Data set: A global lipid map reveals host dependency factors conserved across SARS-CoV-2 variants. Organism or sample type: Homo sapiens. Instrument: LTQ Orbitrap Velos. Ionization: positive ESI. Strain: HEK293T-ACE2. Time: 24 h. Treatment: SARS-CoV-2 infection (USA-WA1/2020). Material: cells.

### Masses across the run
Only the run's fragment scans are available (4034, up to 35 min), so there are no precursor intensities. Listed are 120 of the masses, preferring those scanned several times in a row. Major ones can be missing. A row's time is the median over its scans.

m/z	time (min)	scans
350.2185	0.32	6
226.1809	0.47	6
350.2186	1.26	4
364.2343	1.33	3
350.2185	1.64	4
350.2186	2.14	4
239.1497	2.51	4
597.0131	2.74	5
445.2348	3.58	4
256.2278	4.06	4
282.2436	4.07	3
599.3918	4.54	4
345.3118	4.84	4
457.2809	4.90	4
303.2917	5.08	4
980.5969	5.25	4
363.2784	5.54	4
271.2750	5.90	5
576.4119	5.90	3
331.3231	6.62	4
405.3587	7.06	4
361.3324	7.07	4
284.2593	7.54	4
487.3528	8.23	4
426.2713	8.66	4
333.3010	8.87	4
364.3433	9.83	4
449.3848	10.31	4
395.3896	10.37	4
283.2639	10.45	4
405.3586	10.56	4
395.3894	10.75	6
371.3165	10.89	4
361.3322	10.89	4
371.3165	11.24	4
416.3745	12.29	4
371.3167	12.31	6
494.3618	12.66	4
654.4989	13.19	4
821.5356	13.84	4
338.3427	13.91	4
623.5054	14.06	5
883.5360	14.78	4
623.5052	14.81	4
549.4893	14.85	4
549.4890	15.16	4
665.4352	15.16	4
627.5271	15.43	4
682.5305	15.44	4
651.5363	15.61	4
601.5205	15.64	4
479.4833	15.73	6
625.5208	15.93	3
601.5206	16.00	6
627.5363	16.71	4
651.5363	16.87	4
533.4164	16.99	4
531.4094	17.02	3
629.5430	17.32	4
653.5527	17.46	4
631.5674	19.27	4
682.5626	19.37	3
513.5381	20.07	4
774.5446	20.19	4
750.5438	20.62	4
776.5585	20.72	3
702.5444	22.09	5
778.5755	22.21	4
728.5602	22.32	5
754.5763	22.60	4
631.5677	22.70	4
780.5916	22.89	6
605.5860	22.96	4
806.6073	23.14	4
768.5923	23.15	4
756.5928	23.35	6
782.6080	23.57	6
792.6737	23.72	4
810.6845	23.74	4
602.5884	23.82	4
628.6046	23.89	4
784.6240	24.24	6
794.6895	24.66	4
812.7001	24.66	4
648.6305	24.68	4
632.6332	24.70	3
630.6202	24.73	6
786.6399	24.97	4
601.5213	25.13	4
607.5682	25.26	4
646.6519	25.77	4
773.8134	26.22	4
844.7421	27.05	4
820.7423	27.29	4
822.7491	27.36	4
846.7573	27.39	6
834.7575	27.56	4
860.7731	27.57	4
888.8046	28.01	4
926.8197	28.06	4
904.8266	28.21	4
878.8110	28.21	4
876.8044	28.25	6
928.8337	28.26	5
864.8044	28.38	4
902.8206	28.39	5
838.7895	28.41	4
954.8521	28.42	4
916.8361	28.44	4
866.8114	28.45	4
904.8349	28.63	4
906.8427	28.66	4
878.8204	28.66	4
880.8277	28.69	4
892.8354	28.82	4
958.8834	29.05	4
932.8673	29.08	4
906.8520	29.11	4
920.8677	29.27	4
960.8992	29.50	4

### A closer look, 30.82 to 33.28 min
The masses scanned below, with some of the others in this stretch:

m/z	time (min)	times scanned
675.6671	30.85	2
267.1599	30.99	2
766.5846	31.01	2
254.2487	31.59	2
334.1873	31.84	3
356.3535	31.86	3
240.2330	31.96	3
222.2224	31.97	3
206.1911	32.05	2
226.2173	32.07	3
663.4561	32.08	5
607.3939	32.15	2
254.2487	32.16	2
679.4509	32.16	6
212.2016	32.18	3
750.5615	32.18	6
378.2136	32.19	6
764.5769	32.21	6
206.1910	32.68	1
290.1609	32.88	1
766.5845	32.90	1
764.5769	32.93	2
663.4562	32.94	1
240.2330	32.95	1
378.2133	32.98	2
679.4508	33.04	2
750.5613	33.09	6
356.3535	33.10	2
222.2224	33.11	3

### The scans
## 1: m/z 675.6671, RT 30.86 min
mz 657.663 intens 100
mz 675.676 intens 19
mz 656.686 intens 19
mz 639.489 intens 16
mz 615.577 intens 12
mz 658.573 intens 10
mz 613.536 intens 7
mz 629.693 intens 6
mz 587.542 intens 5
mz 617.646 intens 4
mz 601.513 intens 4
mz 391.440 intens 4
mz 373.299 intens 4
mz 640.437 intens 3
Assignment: Likely inorganic or metal-containing ion. (p = 0.65)

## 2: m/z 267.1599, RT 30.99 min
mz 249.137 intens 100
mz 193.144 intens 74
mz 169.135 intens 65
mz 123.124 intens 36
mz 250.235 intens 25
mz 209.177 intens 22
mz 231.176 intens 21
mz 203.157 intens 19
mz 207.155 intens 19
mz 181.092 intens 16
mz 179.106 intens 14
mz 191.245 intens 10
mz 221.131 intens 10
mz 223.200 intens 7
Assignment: Tentative composition C15H23O4+. Some main peaks are unassigned, so the spectrum may be mixed.

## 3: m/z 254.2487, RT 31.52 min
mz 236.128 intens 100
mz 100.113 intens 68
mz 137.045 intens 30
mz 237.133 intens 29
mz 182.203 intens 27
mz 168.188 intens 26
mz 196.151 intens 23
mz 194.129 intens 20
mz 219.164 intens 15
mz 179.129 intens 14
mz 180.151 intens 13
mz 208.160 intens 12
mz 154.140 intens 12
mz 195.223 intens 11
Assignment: Tentative composition C16H32NO+. Some main peaks are unassigned, so the spectrum may be mixed.

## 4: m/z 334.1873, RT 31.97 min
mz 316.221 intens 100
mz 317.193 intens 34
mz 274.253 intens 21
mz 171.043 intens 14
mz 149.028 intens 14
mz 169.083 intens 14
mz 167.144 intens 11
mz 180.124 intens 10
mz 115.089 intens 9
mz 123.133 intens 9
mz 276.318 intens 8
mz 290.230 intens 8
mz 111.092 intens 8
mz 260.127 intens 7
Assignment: Small ions: 167.144 C11H19O+, 111.092 C6H11N2+. No formula scored well. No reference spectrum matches.

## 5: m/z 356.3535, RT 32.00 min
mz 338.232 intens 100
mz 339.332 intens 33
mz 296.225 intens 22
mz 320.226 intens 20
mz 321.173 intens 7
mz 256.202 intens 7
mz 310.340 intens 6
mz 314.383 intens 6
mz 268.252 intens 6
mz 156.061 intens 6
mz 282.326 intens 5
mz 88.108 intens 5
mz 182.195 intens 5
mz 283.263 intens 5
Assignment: Tentative composition C22H46NO2+. Some main peaks are unassigned, so the spectrum may be mixed.

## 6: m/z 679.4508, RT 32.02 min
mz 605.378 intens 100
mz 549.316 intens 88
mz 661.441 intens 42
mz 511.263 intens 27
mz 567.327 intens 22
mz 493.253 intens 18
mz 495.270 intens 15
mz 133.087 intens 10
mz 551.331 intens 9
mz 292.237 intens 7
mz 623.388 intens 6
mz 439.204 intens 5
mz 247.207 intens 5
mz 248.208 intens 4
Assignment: Mass differences fit H2O to 661.441. Small ions: 133.087 C6H13O3+. Tentative formulas, best first: C32H63N4O11+, score 0.24. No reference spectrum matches.

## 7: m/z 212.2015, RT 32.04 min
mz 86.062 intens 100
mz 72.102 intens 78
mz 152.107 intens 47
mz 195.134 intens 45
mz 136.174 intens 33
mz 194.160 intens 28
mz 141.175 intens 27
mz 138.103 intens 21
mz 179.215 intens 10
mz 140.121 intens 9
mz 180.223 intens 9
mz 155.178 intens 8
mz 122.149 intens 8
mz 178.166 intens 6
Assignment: Tentative composition C13H26NO+. Some main peaks are unassigned, so the spectrum may be mixed.

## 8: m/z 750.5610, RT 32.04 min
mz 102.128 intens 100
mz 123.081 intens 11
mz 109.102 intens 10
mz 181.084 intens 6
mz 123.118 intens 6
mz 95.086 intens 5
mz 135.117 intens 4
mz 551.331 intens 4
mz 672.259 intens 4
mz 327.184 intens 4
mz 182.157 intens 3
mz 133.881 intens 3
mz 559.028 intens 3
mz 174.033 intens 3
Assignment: Small ions: 123.118 C9H15+, 123.081 C8H11O+, 109.102 C8H13+, 102.128 C6H16N+, 95.086 C7H11+. No formula scored well. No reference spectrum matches.

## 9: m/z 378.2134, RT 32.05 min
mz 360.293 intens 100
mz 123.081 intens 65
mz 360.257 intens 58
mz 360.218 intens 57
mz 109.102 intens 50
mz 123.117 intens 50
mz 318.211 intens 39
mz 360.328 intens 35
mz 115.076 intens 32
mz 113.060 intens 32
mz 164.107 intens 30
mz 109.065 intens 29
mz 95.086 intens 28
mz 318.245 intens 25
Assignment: Tentative composition C17H32NO8+. This spectrum alone may not be enough to confirm it.

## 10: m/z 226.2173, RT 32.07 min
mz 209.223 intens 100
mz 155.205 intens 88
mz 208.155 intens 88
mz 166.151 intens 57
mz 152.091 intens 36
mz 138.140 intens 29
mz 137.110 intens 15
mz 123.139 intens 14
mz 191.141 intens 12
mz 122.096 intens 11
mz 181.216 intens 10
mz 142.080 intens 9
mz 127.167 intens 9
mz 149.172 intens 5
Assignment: Tentative composition C14H28NO+. A better scan would help confirm this. Some main peaks are unassigned, so the spectrum may be mixed.

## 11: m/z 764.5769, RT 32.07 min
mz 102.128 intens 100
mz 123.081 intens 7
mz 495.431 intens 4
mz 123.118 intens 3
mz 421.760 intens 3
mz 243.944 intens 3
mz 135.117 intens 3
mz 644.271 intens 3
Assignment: Small ions: 123.081 C8H11O+, 102.128 C6H16N+. No formula scored well. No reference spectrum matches.

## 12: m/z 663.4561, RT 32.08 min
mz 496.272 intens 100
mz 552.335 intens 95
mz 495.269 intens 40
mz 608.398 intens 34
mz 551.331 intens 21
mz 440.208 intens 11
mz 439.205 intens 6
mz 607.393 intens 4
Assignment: [M+H]+ of C42H63O4P, probably Tris(2,4-di-tert-butylphenyl)phosphate, CC(C)(C)c1ccc(OP(=O)(Oc2ccc(C(C)(C)C)cc2C(C)(C)C)Oc2ccc(C(C)(C)C)cc2C(C)(C)C)c(C(C)(C)C)c1.

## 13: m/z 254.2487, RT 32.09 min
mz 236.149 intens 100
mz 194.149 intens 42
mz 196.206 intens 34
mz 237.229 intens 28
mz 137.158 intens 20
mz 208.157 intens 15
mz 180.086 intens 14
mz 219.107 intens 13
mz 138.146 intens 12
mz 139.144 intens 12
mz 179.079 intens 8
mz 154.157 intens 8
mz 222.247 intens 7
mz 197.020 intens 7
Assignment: Tentative composition C16H32NO+. Some main peaks are unassigned, so the spectrum may be mixed.

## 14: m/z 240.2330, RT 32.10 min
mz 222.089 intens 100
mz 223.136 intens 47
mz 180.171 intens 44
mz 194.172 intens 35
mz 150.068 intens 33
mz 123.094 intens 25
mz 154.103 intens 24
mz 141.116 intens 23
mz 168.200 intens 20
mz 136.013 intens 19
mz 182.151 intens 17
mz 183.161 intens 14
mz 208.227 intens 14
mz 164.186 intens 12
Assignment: Tentative composition C15H30NO+. A better scan would help confirm this. Some main peaks are unassigned, so the spectrum may be mixed.

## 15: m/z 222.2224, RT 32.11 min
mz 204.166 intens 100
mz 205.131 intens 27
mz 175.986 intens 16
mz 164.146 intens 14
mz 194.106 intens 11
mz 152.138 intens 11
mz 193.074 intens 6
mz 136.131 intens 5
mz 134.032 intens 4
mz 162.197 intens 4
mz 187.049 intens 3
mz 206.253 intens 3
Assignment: Tentative composition C15H28N+. A better scan would help confirm this. Some main peaks are unassigned, so the spectrum may be mixed.

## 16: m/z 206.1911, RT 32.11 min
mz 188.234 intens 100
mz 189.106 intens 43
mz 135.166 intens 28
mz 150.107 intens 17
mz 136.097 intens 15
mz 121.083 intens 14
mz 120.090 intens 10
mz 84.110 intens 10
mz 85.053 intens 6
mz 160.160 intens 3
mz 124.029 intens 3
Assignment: Tentative composition C14H24N+. Some main peaks are unassigned, so the spectrum may be mixed.

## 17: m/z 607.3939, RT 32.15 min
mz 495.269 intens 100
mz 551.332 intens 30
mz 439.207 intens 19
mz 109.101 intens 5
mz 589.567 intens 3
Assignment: Likely formula C38H55O4P ([M+H]+, ion C38H56O4P+). (p = 0.86).
Candidates for C38H55O4P [M+H]+, with the chance of each:
- CC(C)(C)c1ccc(OP(=O)(Oc2ccc(C(C)(C)C)cc2C(C)(C)C)Oc2ccc(C(C)(C)C)cc2C(C)(C)C)cc1 (in silico), p=0.16
- (2-tert-butylphenyl) bis(2,4-ditert-butylphenyl) phosphate, CC(C)(C)c1ccc(OP(=O)(Oc2ccccc2C(C)(C)C)Oc2ccc(C(C)(C)C)cc2C(C)(C)C)c(C(C)(C)C)c1, p=0.04
- other, p=0.80
Peaks:
- 109.101: C8H13+
- 439.207: C26H32O4P+
- 495.269: C30H40O4P+
- 551.332: C34H48O4P+ loss of C4H8

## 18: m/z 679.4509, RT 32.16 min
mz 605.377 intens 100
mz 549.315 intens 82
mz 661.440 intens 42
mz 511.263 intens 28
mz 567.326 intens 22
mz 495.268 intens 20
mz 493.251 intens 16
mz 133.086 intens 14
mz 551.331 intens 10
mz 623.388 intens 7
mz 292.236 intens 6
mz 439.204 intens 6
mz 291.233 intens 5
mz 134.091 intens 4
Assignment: Mass differences fit H2O to 661.440. Small ions: 133.086 C6H13O3+. Tentative formulas, best first: C44H59N2O4+, score 0.27. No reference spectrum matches.

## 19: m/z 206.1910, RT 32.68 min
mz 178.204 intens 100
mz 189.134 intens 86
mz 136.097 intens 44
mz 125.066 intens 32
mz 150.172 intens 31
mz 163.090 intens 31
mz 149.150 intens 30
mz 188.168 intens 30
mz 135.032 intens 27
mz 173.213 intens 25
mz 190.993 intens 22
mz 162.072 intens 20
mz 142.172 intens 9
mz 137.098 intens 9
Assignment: No formula scored well. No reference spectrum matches.

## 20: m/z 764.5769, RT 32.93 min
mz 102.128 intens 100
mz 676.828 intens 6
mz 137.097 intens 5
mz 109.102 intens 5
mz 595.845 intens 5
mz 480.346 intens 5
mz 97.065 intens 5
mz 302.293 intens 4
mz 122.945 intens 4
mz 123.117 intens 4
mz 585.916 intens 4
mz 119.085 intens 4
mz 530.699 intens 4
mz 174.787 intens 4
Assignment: Small ions: 137.097 C9H13O+, 102.128 C6H16N+. No formula scored well. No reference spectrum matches.

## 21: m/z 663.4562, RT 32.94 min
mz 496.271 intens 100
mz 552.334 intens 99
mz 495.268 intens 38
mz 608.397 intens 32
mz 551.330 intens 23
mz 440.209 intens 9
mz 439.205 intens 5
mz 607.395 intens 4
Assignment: [M+H]+ of C42H63O4P, probably Tris(2,4-di-tert-butylphenyl)phosphate, CC(C)(C)c1ccc(OP(=O)(Oc2ccc(C(C)(C)C)cc2C(C)(C)C)Oc2ccc(C(C)(C)C)cc2C(C)(C)C)c(C(C)(C)C)c1.

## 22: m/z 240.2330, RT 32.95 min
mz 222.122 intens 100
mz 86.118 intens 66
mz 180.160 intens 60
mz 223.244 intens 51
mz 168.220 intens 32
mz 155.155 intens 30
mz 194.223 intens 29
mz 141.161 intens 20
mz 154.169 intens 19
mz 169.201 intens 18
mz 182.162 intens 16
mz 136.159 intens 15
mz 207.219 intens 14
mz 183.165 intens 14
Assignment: Tentative composition C15H30NO+. A better scan would help confirm this. Some main peaks are unassigned, so the spectrum may be mixed.

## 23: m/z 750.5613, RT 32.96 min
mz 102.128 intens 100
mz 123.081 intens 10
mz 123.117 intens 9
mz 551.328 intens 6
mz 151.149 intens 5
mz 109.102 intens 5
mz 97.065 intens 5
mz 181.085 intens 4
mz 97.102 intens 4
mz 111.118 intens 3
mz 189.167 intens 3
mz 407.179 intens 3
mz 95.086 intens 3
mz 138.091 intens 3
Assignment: Small ions: 151.149 C11H19+, 123.117 C9H15+, 123.081 C8H11O+, 102.128 C6H16N+. No formula scored well. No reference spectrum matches.

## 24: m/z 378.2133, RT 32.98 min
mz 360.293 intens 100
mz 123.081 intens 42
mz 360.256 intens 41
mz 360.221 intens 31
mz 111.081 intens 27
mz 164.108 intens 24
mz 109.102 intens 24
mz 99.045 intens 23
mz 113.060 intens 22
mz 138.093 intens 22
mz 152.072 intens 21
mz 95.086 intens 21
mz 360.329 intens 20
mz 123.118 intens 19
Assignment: Tentative composition C17H32NO8+. This spectrum alone may not be enough to confirm it. (p = 0.59).
Peaks:
- 95.086: C7H11+
- 99.045: C5H7O2+
- 109.102: C8H13+
- 111.081: C7H11O+
- 113.060: C6H9O2+
- 123.081: C8H11O+
- 123.118: C9H15+
- 152.072: C8H10NO2+
- 164.108: C10H14NO+

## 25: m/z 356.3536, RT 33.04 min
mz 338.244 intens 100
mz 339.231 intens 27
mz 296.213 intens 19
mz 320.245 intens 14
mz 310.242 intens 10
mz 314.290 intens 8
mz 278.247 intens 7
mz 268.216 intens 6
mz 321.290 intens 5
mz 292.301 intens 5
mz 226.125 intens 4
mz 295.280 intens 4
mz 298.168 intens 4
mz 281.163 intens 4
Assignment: Tentative composition C22H46NO2+. Some main peaks are unassigned, so the spectrum may be mixed.

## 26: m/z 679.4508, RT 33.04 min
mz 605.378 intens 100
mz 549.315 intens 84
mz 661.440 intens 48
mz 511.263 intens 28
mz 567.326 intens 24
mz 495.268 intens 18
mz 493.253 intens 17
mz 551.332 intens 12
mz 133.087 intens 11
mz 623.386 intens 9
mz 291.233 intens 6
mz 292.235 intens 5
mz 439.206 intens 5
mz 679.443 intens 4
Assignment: Mass differences fit H2O to 661.440. Small ions: 133.087 C6H13O3+. No formula scored well. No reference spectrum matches.

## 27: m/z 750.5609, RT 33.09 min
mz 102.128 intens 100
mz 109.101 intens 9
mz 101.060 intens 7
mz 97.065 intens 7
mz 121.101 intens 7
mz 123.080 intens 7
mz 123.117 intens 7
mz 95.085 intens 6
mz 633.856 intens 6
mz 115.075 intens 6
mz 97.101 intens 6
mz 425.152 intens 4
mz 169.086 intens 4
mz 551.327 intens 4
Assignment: Small ions: 123.117 C9H15+, 121.101 C9H13+, 109.101 C8H13+, 102.128 C6H16N+, 97.101 C7H13+, 95.085 C7H11+. No formula scored well. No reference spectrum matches.

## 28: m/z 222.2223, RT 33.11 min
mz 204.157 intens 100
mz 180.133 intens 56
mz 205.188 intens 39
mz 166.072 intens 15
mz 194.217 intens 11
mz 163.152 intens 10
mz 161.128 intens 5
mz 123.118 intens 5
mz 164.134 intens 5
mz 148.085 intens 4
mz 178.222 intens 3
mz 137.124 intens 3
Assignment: Tentative composition C15H28N+. Some main peaks are unassigned, so the spectrum may be mixed.

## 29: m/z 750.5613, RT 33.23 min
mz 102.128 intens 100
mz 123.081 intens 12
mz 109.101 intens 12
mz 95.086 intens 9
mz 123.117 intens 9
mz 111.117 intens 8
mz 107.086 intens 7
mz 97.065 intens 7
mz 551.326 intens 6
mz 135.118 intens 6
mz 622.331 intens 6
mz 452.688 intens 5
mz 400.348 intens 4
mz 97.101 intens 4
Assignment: Small ions: 135.118 C10H15+, 123.117 C9H15+, 123.081 C8H11O+, 111.117 C8H15+, 109.101 C8H13+, 107.086 C8H11+, 102.128 C6H16N+, 97.065 C6H9O+, 95.086 C7H11+. No formula scored well. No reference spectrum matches.

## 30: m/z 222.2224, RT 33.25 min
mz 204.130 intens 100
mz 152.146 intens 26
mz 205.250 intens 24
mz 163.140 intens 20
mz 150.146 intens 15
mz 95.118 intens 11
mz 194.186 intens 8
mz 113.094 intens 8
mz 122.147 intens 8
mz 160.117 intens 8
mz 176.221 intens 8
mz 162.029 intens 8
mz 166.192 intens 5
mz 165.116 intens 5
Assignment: Tentative composition C15H28N+. A better scan would help confirm this. Some main peaks are unassigned, so the spectrum may be mixed.

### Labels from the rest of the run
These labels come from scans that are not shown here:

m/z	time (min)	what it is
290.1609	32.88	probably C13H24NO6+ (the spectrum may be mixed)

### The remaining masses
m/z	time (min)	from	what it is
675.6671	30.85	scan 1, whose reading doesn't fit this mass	unknown
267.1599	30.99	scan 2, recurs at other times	tentatively C15H23O4+ (the spectrum may be mixed) (perhaps background, or a peak's tail)
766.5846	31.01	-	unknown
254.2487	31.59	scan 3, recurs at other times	tentatively C16H32NO+ (the spectrum may be mixed) (perhaps background, or a peak's tail)
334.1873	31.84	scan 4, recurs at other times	unknown (perhaps background, or a peak's tail)
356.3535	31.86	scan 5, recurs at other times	tentatively C22H46NO2+ (the spectrum may be mixed) (perhaps background, or a peak's tail)
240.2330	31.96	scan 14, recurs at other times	tentatively C15H30NO+ (the spectrum may be mixed) (perhaps background, or a peak's tail)
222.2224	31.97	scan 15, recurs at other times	tentatively C15H28N+ (the spectrum may be mixed) (perhaps background, or a peak's tail)
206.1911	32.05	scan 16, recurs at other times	tentatively C14H24N+ (the spectrum may be mixed) (perhaps background, or a peak's tail)
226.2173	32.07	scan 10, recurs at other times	tentatively C14H28NO+ (the spectrum may be mixed) (perhaps background, or a peak's tail)
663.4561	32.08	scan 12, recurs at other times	likely Tris(2,4-di-tert-butylphenyl)phosphate, C42H63O4P [M+H]+, usually a lab contaminant (perhaps background, or a peak's tail)
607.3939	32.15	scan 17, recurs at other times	probably C38H55O4P [M+H]+ (perhaps background, or a peak's tail)
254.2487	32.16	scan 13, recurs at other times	tentatively C16H32NO+ (the spectrum may be mixed) (perhaps background, or a peak's tail)
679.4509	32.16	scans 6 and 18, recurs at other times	unknown (perhaps background, or a peak's tail)
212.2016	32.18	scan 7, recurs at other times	tentatively C13H26NO+ (the spectrum may be mixed) (perhaps background, or a peak's tail)
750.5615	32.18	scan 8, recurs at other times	unknown (perhaps background, or a peak's tail)
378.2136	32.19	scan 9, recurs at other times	tentatively C17H32NO8+ (perhaps background, or a peak's tail)
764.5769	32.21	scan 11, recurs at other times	unknown (perhaps background, or a peak's tail)
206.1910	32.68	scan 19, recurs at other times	unknown (perhaps background, or a peak's tail)
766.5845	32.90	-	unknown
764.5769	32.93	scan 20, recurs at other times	unknown (perhaps background, or a peak's tail)
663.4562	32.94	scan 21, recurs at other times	likely Tris(2,4-di-tert-butylphenyl)phosphate, C42H63O4P [M+H]+, usually a lab contaminant (perhaps background, or a peak's tail)
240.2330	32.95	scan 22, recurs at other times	tentatively C15H30NO+ (the spectrum may be mixed) (perhaps background, or a peak's tail)
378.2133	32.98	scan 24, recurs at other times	tentatively C17H32NO8+ (perhaps background, or a peak's tail)
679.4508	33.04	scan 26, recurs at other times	unknown (perhaps background, or a peak's tail)
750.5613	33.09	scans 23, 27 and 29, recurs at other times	unknown (perhaps background, or a peak's tail)
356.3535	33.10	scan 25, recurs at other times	tentatively C22H46NO2+ (the spectrum may be mixed) (perhaps background, or a peak's tail)
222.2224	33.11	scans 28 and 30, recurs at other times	tentatively C15H28N+ (the spectrum may be mixed) (perhaps background, or a peak's tail)